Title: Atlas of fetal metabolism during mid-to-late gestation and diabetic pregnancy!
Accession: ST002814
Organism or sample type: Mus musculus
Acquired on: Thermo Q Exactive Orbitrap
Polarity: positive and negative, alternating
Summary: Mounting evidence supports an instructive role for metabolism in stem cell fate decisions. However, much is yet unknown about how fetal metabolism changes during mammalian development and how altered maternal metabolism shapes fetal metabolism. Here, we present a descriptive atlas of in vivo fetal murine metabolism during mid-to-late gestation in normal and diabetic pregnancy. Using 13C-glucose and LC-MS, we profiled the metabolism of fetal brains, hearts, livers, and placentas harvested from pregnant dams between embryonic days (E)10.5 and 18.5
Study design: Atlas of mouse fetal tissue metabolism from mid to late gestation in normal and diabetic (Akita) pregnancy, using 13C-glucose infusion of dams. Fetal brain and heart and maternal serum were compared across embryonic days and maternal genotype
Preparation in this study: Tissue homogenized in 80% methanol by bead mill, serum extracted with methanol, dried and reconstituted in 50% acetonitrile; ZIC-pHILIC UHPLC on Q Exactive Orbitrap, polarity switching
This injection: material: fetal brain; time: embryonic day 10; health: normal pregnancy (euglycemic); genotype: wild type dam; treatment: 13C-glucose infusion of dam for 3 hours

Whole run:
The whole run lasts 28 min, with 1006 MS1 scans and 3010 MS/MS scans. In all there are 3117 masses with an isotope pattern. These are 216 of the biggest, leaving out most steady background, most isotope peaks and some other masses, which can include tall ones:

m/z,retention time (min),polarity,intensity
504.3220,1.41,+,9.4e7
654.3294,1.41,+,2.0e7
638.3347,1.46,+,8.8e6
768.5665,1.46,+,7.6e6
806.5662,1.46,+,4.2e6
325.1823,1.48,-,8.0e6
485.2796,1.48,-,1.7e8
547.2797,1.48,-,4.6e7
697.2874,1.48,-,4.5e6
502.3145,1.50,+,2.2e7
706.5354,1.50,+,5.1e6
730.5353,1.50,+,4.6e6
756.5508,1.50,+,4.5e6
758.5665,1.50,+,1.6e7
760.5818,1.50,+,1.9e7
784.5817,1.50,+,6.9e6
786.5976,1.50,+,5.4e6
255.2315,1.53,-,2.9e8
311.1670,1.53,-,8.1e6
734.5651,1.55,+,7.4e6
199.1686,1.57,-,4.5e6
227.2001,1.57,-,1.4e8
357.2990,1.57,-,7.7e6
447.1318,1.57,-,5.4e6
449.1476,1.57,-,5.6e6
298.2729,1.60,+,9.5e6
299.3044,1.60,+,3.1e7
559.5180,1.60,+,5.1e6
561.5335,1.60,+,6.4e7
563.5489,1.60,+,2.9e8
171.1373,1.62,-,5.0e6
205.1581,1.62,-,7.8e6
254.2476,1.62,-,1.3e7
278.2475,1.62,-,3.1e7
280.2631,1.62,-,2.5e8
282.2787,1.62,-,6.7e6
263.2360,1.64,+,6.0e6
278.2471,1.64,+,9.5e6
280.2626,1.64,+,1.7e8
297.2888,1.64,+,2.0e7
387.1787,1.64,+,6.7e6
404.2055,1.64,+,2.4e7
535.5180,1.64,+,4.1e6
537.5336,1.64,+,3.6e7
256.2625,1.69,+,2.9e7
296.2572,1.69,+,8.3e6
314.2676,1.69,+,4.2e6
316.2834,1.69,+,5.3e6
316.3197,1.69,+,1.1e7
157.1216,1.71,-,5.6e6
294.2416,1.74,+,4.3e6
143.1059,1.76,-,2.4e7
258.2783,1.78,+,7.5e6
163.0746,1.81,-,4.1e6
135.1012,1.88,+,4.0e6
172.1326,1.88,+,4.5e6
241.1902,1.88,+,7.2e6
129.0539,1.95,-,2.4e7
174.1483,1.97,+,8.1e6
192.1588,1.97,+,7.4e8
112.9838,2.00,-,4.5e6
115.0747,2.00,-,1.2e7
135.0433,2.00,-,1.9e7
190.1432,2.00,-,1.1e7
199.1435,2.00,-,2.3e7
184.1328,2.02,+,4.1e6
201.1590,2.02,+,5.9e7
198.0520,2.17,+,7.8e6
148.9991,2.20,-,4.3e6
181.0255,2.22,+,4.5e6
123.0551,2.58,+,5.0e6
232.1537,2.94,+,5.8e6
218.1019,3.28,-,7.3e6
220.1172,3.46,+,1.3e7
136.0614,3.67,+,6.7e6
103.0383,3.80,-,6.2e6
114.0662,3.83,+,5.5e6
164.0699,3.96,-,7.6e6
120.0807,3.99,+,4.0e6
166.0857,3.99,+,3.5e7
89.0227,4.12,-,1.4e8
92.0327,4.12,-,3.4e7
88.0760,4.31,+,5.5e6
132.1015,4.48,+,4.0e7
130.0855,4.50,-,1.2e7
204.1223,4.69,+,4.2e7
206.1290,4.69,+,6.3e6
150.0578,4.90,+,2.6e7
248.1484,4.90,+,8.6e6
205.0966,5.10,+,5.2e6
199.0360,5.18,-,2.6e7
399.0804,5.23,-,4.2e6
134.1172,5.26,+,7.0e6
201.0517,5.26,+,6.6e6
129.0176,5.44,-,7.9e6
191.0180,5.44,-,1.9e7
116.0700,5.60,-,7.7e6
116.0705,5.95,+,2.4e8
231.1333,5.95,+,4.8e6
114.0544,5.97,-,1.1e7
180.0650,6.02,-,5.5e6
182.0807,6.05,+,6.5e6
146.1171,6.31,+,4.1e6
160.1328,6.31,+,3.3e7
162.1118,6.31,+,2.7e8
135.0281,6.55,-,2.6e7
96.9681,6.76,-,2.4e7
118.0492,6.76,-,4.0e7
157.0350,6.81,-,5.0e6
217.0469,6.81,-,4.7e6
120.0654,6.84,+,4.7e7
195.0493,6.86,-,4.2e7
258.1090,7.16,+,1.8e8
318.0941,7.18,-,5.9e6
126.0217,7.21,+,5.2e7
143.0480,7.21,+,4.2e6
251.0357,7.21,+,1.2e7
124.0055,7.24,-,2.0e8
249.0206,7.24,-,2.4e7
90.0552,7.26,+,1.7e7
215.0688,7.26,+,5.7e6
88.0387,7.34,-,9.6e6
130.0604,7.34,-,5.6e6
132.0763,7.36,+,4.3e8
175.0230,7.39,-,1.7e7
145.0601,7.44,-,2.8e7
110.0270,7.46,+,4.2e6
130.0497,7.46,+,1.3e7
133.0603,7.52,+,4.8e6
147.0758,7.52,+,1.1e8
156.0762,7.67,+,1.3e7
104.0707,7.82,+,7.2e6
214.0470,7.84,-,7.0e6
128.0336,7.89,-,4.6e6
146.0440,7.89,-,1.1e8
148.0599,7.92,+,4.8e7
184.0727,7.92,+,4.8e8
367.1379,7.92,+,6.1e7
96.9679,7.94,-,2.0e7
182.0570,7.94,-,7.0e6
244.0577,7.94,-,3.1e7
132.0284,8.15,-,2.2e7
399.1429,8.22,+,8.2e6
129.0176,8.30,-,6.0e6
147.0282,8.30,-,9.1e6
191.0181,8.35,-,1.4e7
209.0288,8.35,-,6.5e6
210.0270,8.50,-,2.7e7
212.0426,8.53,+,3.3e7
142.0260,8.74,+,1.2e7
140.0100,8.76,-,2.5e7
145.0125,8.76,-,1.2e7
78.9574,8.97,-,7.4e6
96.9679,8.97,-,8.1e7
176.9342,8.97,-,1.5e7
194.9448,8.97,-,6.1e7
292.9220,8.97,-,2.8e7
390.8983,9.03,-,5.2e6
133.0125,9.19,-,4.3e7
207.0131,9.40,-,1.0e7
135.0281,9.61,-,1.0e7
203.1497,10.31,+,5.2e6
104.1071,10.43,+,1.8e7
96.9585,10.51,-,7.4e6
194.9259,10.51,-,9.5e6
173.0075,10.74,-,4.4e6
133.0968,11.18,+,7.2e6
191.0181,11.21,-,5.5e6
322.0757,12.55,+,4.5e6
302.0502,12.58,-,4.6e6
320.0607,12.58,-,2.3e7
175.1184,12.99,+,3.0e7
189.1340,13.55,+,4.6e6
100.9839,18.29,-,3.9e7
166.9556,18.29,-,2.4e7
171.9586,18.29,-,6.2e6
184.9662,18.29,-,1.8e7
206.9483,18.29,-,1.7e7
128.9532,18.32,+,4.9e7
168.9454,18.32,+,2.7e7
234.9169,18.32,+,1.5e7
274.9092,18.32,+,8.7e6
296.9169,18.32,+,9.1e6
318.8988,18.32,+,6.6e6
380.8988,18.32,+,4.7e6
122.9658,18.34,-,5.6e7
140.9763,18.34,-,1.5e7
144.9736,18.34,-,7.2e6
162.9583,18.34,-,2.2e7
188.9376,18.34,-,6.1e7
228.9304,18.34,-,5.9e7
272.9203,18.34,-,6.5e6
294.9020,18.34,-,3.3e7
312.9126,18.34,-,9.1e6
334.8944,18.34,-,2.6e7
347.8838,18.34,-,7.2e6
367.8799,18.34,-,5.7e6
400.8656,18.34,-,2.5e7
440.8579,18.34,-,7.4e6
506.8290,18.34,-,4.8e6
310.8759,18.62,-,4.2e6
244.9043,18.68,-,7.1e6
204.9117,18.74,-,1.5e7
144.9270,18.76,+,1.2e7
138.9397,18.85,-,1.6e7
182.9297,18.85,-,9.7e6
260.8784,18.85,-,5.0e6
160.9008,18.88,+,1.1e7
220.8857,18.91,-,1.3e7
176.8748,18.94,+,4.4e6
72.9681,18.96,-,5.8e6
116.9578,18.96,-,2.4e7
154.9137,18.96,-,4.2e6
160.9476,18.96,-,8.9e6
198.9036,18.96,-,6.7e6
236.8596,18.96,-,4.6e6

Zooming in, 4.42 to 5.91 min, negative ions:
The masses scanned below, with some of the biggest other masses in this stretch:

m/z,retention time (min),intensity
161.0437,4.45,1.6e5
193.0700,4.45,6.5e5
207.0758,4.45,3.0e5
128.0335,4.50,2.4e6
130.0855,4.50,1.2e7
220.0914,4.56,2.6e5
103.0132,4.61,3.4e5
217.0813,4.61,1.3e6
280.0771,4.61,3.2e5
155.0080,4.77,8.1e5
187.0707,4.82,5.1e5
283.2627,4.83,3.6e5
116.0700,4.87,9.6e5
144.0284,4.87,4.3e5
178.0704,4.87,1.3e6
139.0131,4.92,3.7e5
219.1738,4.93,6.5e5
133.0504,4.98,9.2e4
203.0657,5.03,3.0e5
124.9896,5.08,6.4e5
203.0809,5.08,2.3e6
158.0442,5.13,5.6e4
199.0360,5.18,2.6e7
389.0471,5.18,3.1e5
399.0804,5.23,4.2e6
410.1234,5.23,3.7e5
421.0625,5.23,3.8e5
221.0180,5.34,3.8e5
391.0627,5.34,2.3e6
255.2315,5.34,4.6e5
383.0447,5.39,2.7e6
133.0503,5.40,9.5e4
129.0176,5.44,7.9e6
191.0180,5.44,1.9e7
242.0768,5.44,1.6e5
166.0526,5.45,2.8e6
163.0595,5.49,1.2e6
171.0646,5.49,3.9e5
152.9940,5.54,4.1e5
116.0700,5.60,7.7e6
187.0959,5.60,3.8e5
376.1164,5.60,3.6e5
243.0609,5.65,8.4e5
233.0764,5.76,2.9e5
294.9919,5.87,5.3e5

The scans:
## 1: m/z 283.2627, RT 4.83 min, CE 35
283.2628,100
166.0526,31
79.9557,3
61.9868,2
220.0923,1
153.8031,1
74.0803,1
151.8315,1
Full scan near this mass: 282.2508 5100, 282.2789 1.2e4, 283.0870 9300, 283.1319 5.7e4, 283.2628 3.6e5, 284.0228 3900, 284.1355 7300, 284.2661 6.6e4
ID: Ion formula probably C18H35O2-.

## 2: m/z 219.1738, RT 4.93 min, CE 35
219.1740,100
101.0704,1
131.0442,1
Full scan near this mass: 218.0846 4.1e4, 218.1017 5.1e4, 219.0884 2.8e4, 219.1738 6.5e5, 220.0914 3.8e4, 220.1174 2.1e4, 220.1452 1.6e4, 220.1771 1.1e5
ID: Ion formula probably C15H23O-. This scan alone may not settle the call.

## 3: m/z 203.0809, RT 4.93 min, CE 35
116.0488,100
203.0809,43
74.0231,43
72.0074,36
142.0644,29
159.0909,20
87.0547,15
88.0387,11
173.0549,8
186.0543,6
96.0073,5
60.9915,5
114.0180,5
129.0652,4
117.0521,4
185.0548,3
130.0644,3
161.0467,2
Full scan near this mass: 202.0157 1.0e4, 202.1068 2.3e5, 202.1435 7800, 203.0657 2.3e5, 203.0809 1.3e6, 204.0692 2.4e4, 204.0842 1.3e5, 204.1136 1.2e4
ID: Ion formula probably C11H11N2O2-. This spectrum alone may not be enough to confirm it. Some main peaks are unassigned, so the spectrum may be mixed.

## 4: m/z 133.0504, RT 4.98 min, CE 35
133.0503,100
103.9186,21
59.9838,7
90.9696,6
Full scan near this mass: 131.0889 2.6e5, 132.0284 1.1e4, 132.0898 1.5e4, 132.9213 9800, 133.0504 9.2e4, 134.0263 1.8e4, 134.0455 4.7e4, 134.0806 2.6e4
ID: Ion formula probably C5H9O4-.

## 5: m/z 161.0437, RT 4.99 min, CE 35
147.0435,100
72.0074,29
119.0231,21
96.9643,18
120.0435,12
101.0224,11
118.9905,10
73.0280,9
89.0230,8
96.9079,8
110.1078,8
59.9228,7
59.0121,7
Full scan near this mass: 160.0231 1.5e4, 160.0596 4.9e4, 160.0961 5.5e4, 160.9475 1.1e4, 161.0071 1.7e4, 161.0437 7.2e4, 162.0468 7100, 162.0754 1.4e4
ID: Ion formula probably C6H9O5-. This scan alone may not settle the call. Some main peaks are unassigned, so the spectrum may be mixed.

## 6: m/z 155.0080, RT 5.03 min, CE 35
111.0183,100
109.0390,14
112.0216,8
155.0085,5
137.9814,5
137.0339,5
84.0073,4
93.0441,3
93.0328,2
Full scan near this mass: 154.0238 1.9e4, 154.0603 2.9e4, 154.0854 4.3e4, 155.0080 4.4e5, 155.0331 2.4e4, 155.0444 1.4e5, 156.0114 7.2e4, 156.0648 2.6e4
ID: Ion formula probably C5H3N2O4-. This spectrum alone may not be enough to confirm it.

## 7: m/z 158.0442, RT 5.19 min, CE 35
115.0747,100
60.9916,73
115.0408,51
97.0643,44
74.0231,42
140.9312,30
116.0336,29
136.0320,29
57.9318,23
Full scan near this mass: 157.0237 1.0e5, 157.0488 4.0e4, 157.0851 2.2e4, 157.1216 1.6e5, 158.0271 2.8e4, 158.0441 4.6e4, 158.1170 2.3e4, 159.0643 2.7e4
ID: Formula: undetermined. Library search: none. The spectrum may be mixed.

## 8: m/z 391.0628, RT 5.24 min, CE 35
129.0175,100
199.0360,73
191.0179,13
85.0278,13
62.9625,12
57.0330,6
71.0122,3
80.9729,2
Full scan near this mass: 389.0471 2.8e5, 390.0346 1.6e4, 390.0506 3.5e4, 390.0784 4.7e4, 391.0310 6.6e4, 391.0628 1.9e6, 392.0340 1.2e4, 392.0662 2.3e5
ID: Candidate ion formulas, none certain: C12H16N4O9P- 0.09. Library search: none.

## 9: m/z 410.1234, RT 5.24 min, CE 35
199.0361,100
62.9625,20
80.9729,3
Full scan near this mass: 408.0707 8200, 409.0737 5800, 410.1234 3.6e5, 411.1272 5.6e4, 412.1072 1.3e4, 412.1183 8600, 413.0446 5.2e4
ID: Candidate ion formulas, none certain: C14H24N3O9S- 0.09. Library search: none.

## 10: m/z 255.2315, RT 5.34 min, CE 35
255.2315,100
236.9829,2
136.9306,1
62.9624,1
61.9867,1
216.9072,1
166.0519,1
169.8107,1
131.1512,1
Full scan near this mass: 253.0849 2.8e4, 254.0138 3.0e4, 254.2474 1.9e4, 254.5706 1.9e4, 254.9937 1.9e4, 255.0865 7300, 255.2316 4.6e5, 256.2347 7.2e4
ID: Composition C16H31O2-; not identified further.

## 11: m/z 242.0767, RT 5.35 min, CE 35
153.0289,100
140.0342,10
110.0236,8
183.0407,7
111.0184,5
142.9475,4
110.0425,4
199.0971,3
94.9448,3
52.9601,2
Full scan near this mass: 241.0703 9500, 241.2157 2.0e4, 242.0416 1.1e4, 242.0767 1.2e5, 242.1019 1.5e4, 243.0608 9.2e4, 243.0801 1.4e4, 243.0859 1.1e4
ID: Composition C9H12N3O5-; not identified further. Some main peaks are unassigned, so the spectrum may be mixed.

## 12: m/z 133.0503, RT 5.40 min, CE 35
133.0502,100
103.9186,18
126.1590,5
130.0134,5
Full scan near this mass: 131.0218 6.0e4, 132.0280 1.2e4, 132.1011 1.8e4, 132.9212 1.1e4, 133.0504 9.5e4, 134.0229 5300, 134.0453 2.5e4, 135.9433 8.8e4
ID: Composition C5H9O4-; not identified further.

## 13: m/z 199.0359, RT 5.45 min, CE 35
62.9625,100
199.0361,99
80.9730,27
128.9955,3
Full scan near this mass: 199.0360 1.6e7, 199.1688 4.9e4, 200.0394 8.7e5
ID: Ion formula probably C5H12O6P-. Some main peaks are unassigned, so the spectrum may be mixed.

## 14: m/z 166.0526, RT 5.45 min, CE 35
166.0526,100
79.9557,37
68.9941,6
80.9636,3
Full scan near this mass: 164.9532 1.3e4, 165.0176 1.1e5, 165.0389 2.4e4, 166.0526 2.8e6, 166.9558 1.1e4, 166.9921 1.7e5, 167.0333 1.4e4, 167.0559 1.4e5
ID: Likely inorganic or metal-containing ion. This scan alone may not settle the call.

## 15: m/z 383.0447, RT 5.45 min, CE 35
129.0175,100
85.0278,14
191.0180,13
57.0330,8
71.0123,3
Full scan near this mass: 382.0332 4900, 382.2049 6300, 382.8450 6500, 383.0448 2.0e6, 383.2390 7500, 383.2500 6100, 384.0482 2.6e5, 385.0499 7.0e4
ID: Composition C12H15O14-; not identified further. Another ion of the same compound would help confirm this. Some main peaks are unassigned, so the spectrum may be mixed.

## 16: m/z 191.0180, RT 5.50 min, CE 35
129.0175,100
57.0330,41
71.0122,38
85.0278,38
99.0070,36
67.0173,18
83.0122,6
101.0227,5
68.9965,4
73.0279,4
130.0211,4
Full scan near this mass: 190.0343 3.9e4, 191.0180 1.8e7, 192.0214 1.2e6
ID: Ion formula probably C6H7O7-. This scan alone may not settle the call. Some main peaks are unassigned, so the spectrum may be mixed.

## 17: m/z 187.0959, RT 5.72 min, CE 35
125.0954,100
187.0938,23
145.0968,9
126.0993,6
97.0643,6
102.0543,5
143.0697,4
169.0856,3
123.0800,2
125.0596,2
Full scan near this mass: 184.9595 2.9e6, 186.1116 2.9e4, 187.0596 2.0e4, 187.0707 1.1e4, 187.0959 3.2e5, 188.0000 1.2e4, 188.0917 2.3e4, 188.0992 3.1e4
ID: Composition C9H15O4-; not identified further. This scan alone may not settle the call. Some main peaks are unassigned, so the spectrum may be mixed.

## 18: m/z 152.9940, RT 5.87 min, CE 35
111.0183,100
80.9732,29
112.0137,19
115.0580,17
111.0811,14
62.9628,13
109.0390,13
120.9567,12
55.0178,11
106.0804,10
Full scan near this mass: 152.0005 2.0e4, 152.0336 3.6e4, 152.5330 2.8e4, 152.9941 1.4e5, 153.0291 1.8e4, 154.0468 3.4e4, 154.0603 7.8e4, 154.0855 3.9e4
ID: Likely inorganic or metal-containing ion. This scan alone may not settle the call.

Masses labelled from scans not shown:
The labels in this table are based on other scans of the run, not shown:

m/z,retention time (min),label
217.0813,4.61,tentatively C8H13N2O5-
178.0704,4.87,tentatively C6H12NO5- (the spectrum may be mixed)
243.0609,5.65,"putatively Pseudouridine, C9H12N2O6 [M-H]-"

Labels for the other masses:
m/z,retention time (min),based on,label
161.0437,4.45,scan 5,tentatively C6H9O5- (the spectrum may be mixed)
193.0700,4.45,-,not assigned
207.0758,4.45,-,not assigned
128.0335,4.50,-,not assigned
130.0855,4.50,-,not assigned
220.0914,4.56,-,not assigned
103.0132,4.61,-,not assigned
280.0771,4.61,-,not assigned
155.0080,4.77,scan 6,tentatively C5H3N2O4-
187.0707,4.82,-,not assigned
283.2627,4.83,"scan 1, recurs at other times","tentatively C18H35O2- (perhaps background, or a peak's tail)"
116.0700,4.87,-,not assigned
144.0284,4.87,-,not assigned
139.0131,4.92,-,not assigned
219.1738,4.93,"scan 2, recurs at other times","tentatively C15H23O- (perhaps background, or a peak's tail)"
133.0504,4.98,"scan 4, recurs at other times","tentatively C5H9O4- (perhaps background, or a peak's tail)"
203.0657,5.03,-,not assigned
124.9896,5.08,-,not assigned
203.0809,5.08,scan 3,tentatively C11H11N2O2- (the spectrum may be mixed)
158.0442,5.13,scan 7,not assigned
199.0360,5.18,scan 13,"tentatively C5H12O6P- (the spectrum may be mixed), which with 399.0804 and 421.0625 fits [M-H]- of C5H13O6P"
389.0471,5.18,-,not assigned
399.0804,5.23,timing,probably [2M-H]- of the molecule that gives 199.0360 (tentatively C5H13O6P)
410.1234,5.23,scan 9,not assigned
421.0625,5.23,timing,probably [2M+Na-2H]- of the molecule that gives 199.0360 (tentatively C5H13O6P)
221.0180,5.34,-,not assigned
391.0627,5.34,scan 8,not assigned
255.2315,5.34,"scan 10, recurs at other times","probably C16H31O2- (perhaps background, or a peak's tail)"
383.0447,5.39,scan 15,probably C12H15O14- (the spectrum may be mixed)
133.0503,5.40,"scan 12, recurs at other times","probably C5H9O4- (perhaps background, or a peak's tail)"
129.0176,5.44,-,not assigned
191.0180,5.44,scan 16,tentatively C6H7O7- (the spectrum may be mixed)
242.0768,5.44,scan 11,probably C9H12N3O5- (the spectrum may be mixed)
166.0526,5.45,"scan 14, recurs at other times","probably an inorganic or metal-containing ion (perhaps background, or a peak's tail)"
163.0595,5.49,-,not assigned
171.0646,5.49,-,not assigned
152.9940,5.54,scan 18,probably an inorganic or metal-containing ion
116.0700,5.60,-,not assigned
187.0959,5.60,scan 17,probably C9H15O4- (the spectrum may be mixed)
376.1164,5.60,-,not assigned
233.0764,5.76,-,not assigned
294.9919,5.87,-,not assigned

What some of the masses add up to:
- At 5.18 min, 3 masses probably come from one molecule, C5H13O6P: 199.0360 [M-H]-, 399.0804 [2M-H]- and 421.0625 [2M+Na-2H]-.